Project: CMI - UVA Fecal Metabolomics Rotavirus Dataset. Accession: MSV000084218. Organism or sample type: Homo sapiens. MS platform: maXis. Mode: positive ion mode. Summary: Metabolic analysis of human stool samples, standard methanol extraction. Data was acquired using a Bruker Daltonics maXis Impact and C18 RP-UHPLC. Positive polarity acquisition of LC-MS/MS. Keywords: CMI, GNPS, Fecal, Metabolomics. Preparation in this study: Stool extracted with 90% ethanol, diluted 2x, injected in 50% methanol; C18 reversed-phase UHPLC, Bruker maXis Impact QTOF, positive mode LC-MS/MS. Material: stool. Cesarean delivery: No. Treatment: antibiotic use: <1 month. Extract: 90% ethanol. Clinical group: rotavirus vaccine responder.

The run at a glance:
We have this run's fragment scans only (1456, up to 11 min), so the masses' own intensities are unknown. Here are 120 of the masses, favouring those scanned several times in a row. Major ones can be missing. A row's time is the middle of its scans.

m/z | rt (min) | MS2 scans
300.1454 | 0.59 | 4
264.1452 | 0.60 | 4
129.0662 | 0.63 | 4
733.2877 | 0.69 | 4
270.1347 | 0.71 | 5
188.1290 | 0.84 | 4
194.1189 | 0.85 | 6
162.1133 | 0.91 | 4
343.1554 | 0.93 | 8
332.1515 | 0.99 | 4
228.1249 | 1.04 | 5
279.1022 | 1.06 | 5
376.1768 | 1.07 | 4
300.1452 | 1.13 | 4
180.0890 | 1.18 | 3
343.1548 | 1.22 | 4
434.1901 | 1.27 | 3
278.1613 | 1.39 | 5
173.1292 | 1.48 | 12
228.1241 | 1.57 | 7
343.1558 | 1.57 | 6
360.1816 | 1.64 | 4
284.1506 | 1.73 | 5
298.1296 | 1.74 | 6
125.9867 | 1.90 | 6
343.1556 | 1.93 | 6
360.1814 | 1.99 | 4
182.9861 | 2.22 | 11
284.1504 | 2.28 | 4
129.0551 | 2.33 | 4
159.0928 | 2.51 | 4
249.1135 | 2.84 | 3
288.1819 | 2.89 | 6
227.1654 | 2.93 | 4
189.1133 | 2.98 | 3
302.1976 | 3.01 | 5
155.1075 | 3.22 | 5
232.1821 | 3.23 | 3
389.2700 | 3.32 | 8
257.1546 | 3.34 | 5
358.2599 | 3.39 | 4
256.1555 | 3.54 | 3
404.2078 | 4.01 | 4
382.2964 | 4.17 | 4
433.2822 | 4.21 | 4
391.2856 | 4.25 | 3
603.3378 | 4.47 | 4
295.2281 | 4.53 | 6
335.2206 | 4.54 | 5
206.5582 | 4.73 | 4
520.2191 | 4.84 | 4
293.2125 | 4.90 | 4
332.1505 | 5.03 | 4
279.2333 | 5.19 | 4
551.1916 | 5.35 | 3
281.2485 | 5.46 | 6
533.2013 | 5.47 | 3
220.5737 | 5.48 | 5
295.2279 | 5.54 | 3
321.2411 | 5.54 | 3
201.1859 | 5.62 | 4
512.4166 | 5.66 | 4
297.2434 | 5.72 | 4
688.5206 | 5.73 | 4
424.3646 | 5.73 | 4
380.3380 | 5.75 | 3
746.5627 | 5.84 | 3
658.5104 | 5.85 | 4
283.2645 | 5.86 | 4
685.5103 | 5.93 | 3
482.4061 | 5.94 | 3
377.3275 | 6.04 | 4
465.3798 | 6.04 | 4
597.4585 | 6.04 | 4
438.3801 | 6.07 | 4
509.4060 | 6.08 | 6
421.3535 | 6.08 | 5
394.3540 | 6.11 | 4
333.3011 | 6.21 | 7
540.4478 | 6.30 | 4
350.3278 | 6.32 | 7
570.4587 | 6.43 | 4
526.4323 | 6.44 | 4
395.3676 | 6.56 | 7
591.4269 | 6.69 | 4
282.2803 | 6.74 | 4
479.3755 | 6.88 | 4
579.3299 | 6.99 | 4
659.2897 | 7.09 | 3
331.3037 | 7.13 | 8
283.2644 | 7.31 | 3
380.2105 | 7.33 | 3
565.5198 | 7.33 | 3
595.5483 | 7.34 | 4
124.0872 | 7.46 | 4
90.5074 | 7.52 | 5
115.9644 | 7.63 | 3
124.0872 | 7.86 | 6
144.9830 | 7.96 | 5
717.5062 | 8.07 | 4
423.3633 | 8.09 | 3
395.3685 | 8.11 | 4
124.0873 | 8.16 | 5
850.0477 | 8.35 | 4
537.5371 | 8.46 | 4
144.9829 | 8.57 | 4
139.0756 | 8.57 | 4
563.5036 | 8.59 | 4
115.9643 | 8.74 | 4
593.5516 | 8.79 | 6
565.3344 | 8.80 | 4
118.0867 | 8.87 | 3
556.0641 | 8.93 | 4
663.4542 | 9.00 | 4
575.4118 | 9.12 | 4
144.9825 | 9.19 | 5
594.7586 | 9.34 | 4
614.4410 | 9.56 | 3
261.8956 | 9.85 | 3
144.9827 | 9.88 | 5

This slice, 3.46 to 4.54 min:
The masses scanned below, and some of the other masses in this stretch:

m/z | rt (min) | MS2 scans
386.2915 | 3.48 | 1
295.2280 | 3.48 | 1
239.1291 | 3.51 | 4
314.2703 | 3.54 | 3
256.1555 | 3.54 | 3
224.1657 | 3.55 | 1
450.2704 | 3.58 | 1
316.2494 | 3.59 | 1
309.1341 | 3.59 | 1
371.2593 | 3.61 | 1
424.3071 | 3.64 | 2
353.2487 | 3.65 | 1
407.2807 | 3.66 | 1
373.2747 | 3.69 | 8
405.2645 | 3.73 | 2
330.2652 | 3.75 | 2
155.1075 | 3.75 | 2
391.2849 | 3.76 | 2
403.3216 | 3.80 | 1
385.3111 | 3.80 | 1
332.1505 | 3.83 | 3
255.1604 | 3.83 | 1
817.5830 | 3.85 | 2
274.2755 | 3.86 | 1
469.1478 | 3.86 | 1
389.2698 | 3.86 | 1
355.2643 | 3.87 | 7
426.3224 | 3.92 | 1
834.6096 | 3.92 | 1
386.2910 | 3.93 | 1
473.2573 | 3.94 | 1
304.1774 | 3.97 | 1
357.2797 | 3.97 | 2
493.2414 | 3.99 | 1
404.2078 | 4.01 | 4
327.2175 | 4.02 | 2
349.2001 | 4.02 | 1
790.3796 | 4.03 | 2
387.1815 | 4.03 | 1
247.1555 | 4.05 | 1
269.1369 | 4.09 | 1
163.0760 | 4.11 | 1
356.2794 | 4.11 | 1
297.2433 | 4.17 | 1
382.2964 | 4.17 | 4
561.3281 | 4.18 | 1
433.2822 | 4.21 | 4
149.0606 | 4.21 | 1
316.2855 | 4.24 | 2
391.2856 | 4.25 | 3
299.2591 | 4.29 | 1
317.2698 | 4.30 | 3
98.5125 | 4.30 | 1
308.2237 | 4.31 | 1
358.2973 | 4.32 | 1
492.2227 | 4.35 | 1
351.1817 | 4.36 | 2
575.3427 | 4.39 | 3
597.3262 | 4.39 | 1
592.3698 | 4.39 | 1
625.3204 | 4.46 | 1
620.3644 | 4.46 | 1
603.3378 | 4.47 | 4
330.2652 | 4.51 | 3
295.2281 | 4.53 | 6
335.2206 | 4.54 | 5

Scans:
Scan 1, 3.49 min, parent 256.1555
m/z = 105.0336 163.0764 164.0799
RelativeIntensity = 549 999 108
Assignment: Ion C13H22NO4+, likely [M+NH4]+ of C13H18O4; structure open. Class: Benzene and substituted derivatives.
Structure candidates for C13H18O4 [M+NH4]+, most likely first:
- 28% 1-(2-hydroxypropoxy)propan-2-yl benzoate, CC(O)COCC(C)OC(=O)c1ccccc1
- 9% 1-(1-hydroxypropan-2-yloxy)propan-2-yl benzoate, CC(CO)OCC(C)OC(=O)c1ccccc1
- 7% 2-(2-hydroxypropoxy)propyl benzoate, CC(O)COC(C)COC(=O)c1ccccc1
- 3% 2-(1-hydroxypropan-2-yloxy)propyl benzoate, CC(CO)OC(C)COC(=O)c1ccccc1
- 53% something else

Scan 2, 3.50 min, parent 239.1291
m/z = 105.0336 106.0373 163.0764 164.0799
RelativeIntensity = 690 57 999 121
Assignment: Ion C13H19O4+, likely [M+H]+ of C13H18O4; structure open. Class: Benzene and substituted derivatives.

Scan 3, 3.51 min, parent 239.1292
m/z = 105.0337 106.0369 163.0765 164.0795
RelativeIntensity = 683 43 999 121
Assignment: Assigned product ions: 163.0765 C10H11O2+, 105.0337 C7H5O+. Ion C13H19O4+, likely [M+H]+ of C13H18O4; structure open. Class: Benzene and substituted derivatives.

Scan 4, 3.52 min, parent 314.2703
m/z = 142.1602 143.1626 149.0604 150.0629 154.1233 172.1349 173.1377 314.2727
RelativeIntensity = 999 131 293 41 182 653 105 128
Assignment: Composition C18H36NO3+; not identified further.

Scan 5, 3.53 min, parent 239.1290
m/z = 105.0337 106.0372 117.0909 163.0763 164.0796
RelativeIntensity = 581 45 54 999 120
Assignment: Ion C13H19O4+, likely [M+H]+ of C13H18O4; structure open. Class: Benzene and substituted derivatives.

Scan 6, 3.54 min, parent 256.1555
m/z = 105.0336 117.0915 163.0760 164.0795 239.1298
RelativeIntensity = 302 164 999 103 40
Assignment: Fragment formulas: 239.1298 C13H19O4+, 163.0760 C10H11O2+, 117.0915 C6H13O2+, 105.0336 C7H5O+. Composition C13H22NO4+; not identified further. Class: Benzene and substituted derivatives.

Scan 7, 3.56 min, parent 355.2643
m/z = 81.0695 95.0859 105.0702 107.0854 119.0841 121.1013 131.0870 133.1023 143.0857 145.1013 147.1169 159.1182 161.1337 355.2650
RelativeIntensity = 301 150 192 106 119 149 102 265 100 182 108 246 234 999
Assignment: Fragments: 161.1337 C12H17+, 159.1182 C12H15+, 133.1023 C10H13+, 81.0695 C6H9+. Composition C24H35O2+; not identified further. Class: Steroids and steroid derivatives.

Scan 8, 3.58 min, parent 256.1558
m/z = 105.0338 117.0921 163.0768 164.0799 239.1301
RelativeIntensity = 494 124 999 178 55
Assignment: Ion C13H22NO4+, likely [M+NH4]+ of C13H18O4; structure open. Class: Benzene and substituted derivatives.
Structure candidates for C13H18O4 [M+NH4]+, most likely first:
- 28% 1-(2-hydroxypropoxy)propan-2-yl benzoate, CC(O)COCC(C)OC(=O)c1ccccc1
- 9% 1-(1-hydroxypropan-2-yloxy)propan-2-yl benzoate, CC(CO)OCC(C)OC(=O)c1ccccc1
- 7% 2-(2-hydroxypropoxy)propyl benzoate, CC(O)COC(C)COC(=O)c1ccccc1
- 3% 2-(1-hydroxypropan-2-yloxy)propyl benzoate, CC(CO)OC(C)COC(=O)c1ccccc1
- 53% something else

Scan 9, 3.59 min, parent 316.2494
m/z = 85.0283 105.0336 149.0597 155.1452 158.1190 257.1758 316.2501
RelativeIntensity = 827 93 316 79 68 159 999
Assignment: Peaks explained: 257.1758 C14H25O4+, 149.0597 C9H9O2+, 85.0283 C4H5O2+. acylcarnitine; CAR 10:0; C17H33NO4; [M+H]+.

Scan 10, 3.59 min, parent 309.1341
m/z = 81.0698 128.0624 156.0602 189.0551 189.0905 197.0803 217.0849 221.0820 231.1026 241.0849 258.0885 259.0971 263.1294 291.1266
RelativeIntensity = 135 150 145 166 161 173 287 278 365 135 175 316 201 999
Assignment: Neutral losses: CH2O2 to 263.1294. Ion C16H21O6+, likely [M+H]+ of C16H20O6; structure open.

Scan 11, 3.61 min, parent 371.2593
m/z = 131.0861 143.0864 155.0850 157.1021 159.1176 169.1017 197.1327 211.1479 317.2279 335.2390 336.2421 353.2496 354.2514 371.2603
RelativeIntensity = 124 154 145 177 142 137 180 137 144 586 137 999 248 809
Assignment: Composition C24H35O3+; not identified further. Class: Steroids and steroid derivatives.

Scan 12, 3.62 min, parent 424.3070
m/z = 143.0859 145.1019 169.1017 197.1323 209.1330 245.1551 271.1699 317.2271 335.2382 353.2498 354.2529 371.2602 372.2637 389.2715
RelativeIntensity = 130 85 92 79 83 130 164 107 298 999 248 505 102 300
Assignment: Neutral losses: H2O + NH3 to 389.2715. Assigned ions: 389.2715 C24H37O4+, 371.2602 C24H35O3+, 353.2498 C24H33O2+, 335.2382 C24H31O+. [M+NH4]+ of C24H38O5; best candidate, uncertain: 7-Ketodeoxycholic acid, CC(CCC(=O)O)C1CCC2C3C(=O)CC4CC(O)CCC4(C)C3CC(O)C12C. Class: Steroids and steroid derivatives.
Structure candidates for C24H38O5 [M+NH4]+, most likely first:
- 65% 7-Ketodeoxycholic acid, CC(CCC(=O)O)C1CCC2C3C(=O)CC4CC(O)CCC4(C)C3CC(O)C12C
- 35% something else

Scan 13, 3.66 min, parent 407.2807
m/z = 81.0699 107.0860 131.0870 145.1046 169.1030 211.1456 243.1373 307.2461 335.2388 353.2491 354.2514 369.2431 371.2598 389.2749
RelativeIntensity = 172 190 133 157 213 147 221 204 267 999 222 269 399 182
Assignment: Appears at about the same time as scan 12, and together they fit one molecule, C24H38O5, as [M+NH4]+ there and [M+H]+ here. That would make the ion C24H39O5+.

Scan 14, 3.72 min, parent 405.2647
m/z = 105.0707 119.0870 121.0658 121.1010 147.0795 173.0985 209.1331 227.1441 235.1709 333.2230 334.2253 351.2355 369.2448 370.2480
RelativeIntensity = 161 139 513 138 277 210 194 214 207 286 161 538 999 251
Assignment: Ion C24H37O5+, likely [M+H]+ of C24H36O5; structure open. Class: Steroids and steroid derivatives.
Structure candidates for C24H36O5 [M+H]+, most likely first:
- 8% CC(CCC(=O)O)C1CCC2C3CCC4=CC(=O)CC(O)C4(C)C3CC(O)C12C
- 6% 3alpha,12alpha-Dihydroxy-6-oxo-5beta-chol-7-en-24-oic Acid, CC(CCC(=O)O)C1CCC2C3=CC(=O)C4CC(O)CCC4(C)C3CC(O)C21C
- 4% CC(CCC(=O)O)C1CCC2C3C(O)CC4CC(=O)C=CC4(C)C3CC(O)C12C (in silico)
- 82% something else

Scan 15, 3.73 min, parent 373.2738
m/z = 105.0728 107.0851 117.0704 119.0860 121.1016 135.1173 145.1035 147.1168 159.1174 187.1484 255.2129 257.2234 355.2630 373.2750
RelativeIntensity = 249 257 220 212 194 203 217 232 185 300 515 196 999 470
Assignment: Ion formula probably C24H37O3+.

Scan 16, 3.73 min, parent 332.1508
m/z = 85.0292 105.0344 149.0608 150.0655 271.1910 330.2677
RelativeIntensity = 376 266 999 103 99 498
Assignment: Composition C18H22NO5+; not identified further.

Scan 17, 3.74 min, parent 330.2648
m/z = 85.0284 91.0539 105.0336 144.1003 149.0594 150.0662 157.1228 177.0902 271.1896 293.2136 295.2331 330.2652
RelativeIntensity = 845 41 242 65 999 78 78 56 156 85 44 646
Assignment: Composition C18H36NO4+; not identified further. Class: Fatty Acyls.

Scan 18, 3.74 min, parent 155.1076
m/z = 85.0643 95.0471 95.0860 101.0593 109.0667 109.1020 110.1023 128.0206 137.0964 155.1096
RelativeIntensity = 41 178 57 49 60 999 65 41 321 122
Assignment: Ion C9H15O2+, likely [M+H]+ of C9H14O2; structure open.
Structure candidates for C9H14O2 [M+H]+, most likely first:
- 43% 2-nonen-4-olide, CCCCCC1C=CC(=O)O1
- 5% 2-butan-2-yl-2,3-dihydropyran-6-one, CCC(C)C1CC=CC(=O)O1
- 3% 2-butyl-3-methyl-2H-furan-5-one, CCCCC1OC(=O)C=C1C
- 49% something else

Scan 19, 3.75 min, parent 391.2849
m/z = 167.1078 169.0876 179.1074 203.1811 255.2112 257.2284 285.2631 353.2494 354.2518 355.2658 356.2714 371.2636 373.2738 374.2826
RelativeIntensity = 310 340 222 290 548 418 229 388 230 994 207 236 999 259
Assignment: Composition C24H39O4+; not identified further. Class: Steroids and steroid derivatives.

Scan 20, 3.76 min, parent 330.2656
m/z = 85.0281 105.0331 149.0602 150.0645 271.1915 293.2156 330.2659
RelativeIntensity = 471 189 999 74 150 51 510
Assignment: Composition C18H36NO4+; not identified further. Class: Fatty Acyls.

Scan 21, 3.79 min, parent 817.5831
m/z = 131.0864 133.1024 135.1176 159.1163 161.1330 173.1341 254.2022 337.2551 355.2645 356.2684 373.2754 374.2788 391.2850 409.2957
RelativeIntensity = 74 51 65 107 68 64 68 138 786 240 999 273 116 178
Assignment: Ion formula probably C48H81O10+.

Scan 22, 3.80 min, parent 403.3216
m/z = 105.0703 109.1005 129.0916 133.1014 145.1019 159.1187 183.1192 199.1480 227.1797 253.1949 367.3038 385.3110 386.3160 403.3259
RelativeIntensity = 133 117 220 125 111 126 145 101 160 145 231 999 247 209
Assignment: Assigned product ions: 385.3110 C26H41O2+, 227.1797 C17H23+, 133.1014 C10H13+, 129.0916 C7H13O2+, 109.1005 C8H13+, 105.0703 C8H9+. Composition C26H43O3+; not identified further.

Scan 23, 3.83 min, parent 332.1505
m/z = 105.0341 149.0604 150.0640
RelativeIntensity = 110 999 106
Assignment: Fragments: 149.0604 C9H9O2+, 105.0341 C7H5O+. [M+NH4]+ of C18H18O5: Diethylene glycol dibenzoate, O=C(OCCOCCOC(=O)c1ccccc1)c1ccccc1. Class: Benzene and substituted derivatives.
Structure candidates for C18H18O5 [M+NH4]+, most likely first:
- 96% Diethylene glycol dibenzoate, O=C(OCCOCCOC(=O)c1ccccc1)c1ccccc1
- 4% something else

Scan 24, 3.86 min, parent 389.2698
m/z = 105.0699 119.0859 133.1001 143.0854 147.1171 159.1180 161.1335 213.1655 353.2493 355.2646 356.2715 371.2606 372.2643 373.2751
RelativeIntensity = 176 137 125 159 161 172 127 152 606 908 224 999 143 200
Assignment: Composition C24H37O4+; not identified further.

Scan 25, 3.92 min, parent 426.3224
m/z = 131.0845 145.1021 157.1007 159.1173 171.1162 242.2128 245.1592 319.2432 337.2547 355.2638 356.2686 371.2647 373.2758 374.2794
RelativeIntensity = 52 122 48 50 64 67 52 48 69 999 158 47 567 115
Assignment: Fragment formulas: 373.2758 C24H37O3+, 355.2638 C24H35O2+, 337.2547 C24H33O+, 145.1021 C11H13+. Putatively cholic acid (C24H40O5, [M+NH4]+): CC(CCC(=O)O)C1CCC2C3C(O)CC4CC(O)CCC4(C)C3CC(O)C12C. Belongs to Lipids and lipid-like molecules / Steroids and steroid derivatives.

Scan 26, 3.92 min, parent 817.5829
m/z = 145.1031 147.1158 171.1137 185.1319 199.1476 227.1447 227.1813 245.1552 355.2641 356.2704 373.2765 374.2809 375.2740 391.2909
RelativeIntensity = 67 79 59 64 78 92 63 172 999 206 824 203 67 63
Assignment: Comes out with scan 25, and the two masses fit one molecule, C24H40O5, as [M+NH4]+ there and [2M+H]+ here. The ion is then C48H81O10+.

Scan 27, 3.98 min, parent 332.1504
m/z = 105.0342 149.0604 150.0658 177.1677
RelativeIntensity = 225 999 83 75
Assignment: [M+NH4]+ of C18H18O5: Diethylene glycol dibenzoate, O=C(OCCOCCOC(=O)c1ccccc1)c1ccccc1. Class: Benzene and substituted derivatives.
Structure candidates for C18H18O5 [M+NH4]+, most likely first:
- 93% Diethylene glycol dibenzoate, O=C(OCCOCCOC(=O)c1ccccc1)c1ccccc1
- 7% something else

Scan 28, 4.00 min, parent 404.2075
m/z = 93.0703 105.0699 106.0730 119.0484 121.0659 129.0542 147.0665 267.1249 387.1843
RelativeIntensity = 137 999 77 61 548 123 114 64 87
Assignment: Assigned product ions: 121.0659 C8H9O+, 105.0699 C8H9+, 93.0703 C7H9+. Ion C22H30NO6+, likely [M+NH4]+ of C22H26O6; structure open.
Structure candidates for C22H26O6 [M+NH4]+, most likely first:
- 47% Cc1ccc(C2OC3COC(c4ccc(C)cc4)OC3C(C(O)CO)O2)cc1
- 9% Cc1ccc(C2OCC(C(O)C(O)C3COC(c4ccc(C)cc4)O3)O2)cc1
- 4% Cc1ccccc1C1OC2COC(c3ccccc3C)OC2C(C(O)CO)O1
- 3% Cc1ccc(C2OCC(C3OC(c4ccc(C)cc4)OC3C(O)CO)O2)cc1
- 37% something else

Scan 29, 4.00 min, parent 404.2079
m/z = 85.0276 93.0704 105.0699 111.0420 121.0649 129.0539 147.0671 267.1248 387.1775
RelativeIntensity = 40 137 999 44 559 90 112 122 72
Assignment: Ion C22H30NO6+, likely [M+NH4]+ of C22H26O6; structure open.
Structure candidates for C22H26O6 [M+NH4]+, most likely first:
- 47% Cc1ccc(C2OC3COC(c4ccc(C)cc4)OC3C(C(O)CO)O2)cc1
- 9% Cc1ccc(C2OCC(C(O)C(O)C3COC(c4ccc(C)cc4)O3)O2)cc1
- 4% Cc1ccccc1C1OC2COC(c3ccccc3C)OC2C(C(O)CO)O1
- 3% Cc1ccc(C2OCC(C3OC(c4ccc(C)cc4)OC3C(O)CO)O2)cc1
- 37% something else

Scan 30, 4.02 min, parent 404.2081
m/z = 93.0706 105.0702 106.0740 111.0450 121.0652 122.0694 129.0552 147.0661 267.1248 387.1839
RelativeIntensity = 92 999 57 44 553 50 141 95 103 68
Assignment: Ion C22H30NO6+, likely [M+NH4]+ of C22H26O6; structure open.
Structure candidates for C22H26O6 [M+NH4]+, most likely first:
- 47% Cc1ccc(C2OC3COC(c4ccc(C)cc4)OC3C(C(O)CO)O2)cc1
- 9% Cc1ccc(C2OCC(C(O)C(O)C3COC(c4ccc(C)cc4)O3)O2)cc1
- 4% Cc1ccccc1C1OC2COC(c3ccccc3C)OC2C(C(O)CO)O1
- 3% Cc1ccc(C2OCC(C3OC(c4ccc(C)cc4)OC3C(O)CO)O2)cc1
- 37% something else

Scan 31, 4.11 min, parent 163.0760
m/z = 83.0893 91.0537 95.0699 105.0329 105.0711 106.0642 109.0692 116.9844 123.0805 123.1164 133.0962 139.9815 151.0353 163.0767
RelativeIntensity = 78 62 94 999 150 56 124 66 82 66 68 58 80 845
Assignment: Composition C10H11O2+; not identified further. May be an in-source fragment.

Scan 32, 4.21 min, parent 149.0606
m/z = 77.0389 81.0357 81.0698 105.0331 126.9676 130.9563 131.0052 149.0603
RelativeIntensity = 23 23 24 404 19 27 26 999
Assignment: Composition C9H9O2+; not identified further. May be an in-source fragment.

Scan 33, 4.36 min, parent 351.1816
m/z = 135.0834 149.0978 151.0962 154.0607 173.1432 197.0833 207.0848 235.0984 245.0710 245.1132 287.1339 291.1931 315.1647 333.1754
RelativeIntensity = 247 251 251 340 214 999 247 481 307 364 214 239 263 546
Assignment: Ion C19H27O6+, likely [M+H]+ of C19H26O6; structure open. Much of the strong signal is not assigned to this ion.

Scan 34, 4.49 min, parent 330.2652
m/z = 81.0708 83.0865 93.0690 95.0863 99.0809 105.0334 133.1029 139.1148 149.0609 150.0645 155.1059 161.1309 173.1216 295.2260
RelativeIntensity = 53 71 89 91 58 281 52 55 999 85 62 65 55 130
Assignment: Assigned product ions: 149.0609 C9H9O2+, 105.0334 C7H5O+. Ion C18H36NO4+, likely [M+NH4]+ of C18H32O4; structure open.

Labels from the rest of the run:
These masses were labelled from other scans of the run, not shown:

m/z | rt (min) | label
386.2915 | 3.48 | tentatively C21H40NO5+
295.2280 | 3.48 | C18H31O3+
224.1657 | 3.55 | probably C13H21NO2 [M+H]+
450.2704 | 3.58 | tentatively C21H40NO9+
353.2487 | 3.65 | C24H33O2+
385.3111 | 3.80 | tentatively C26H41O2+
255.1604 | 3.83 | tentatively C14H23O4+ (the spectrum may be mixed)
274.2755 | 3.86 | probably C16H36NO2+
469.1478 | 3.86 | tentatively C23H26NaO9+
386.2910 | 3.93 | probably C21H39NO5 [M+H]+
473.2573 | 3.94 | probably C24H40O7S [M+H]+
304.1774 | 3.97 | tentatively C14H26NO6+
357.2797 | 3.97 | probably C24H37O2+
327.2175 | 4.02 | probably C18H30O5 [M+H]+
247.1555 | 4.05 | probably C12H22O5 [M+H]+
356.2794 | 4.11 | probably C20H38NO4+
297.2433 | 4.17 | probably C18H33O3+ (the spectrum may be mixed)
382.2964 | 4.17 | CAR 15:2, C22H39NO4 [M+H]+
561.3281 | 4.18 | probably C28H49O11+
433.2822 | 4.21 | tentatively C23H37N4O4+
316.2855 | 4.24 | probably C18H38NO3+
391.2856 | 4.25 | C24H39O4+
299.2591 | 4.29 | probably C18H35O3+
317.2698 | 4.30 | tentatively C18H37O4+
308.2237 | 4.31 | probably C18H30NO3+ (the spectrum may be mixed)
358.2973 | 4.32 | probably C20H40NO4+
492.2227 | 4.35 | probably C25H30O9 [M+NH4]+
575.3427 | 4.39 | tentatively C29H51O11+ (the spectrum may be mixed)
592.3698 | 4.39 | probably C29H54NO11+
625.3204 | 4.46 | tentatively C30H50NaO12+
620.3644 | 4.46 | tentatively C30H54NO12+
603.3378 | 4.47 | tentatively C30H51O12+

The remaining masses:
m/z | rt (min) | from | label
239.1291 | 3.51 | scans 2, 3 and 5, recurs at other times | probably C13H18O4 [M+H]+ (perhaps background, or a peak's tail)
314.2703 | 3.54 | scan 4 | C18H36NO3+
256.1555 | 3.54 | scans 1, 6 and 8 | probably C13H18O4 [M+NH4]+
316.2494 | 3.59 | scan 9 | CAR 10:0, C17H33NO4 [M+H]+
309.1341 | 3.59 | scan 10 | probably C16H20O6 [M+H]+
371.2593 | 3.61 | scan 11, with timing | probably [M+H-2H2O]+ of the molecule that gives 424.3071 (tentatively 7-Ketodeoxycholic acid)
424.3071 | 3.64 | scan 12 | tentatively 7-Ketodeoxycholic acid, C24H38O5 [M+NH4]+
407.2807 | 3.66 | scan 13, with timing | probably [M+H]+ of the molecule that gives 424.3071 (tentatively 7-Ketodeoxycholic acid)
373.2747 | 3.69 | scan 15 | tentatively C24H37O3+
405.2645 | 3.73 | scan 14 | probably C24H36O5 [M+H]+
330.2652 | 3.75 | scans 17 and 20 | C18H36NO4+
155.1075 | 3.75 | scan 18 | probably C9H14O2 [M+H]+
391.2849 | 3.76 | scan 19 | C24H39O4+
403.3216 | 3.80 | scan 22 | C26H43O3+
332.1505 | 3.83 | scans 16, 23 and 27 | Diethylene glycol dibenzoate, C18H18O5 [M+NH4]+, usually a lab contaminant
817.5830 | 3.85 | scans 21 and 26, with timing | probably [2M+H]+ of the molecule that gives 426.3224 (putatively cholic acid)
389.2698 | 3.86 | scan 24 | C24H37O4+
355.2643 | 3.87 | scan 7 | C24H35O2+
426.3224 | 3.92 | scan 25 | putatively cholic acid, C24H40O5 [M+NH4]+
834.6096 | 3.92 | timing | probably [2M+NH4]+ of the molecule that gives 426.3224 (putatively cholic acid)
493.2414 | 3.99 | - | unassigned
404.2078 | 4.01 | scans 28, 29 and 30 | probably C22H26O6 [M+NH4]+
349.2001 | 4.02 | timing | probably [M+Na]+ of the molecule that gives 327.2175 (C18H30O5)
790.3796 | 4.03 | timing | probably [2M+NH4]+ of the molecule that gives 404.2078 (C22H26O6)
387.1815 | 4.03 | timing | probably [M+H]+ of the molecule that gives 404.2078 (C22H26O6)
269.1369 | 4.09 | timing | probably [M+Na]+ of the molecule that gives 247.1555 (C12H22O5)
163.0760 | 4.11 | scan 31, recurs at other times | C10H11O2+ (perhaps background, or a peak's tail)
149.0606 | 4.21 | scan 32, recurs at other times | C9H9O2+ (perhaps background, or a peak's tail)
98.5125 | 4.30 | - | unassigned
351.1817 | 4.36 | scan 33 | probably C19H26O6 [M+H]+ (the spectrum may be mixed)
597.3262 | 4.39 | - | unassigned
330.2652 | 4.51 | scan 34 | probably C18H32O4 [M+NH4]+
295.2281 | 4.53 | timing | probably [M+H-H2O]+ of the molecule that gives 330.2652 (C18H32O4)
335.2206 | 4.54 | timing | probably [M+Na]+ of the molecule that gives 330.2652 (C18H32O4)

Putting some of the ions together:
- At 3.64 min, 3 masses probably come from one molecule, tentatively 7-Ketodeoxycholic acid (C24H38O5): 424.3071 [M+NH4]+, 407.2807 [M+H]+ and 371.2593 [M+H-2H2O]+.
- At 3.92 min, 3 masses probably come from one molecule, putatively cholic acid (C24H40O5): 426.3224 [M+NH4]+, 817.5830 [2M+H]+ and 834.6096 [2M+NH4]+.
- At 4.01 min, 3 masses probably come from one molecule, C22H26O6: 404.2078 [M+NH4]+, 387.1815 [M+H]+ and 790.3796 [2M+NH4]+.
- At 4.02 min, 2 masses probably come from one molecule, C18H30O5: 327.2175 [M+H]+ and 349.2001 [M+Na]+.
- At 4.05 min, 2 masses probably come from one molecule, C12H22O5: 247.1555 [M+H]+ and 269.1369 [M+Na]+.
- At 4.51 min, 3 masses probably come from one molecule, C18H32O4: 330.2652 [M+NH4]+, 335.2206 [M+Na]+ and 295.2281 [M+H-H2O]+.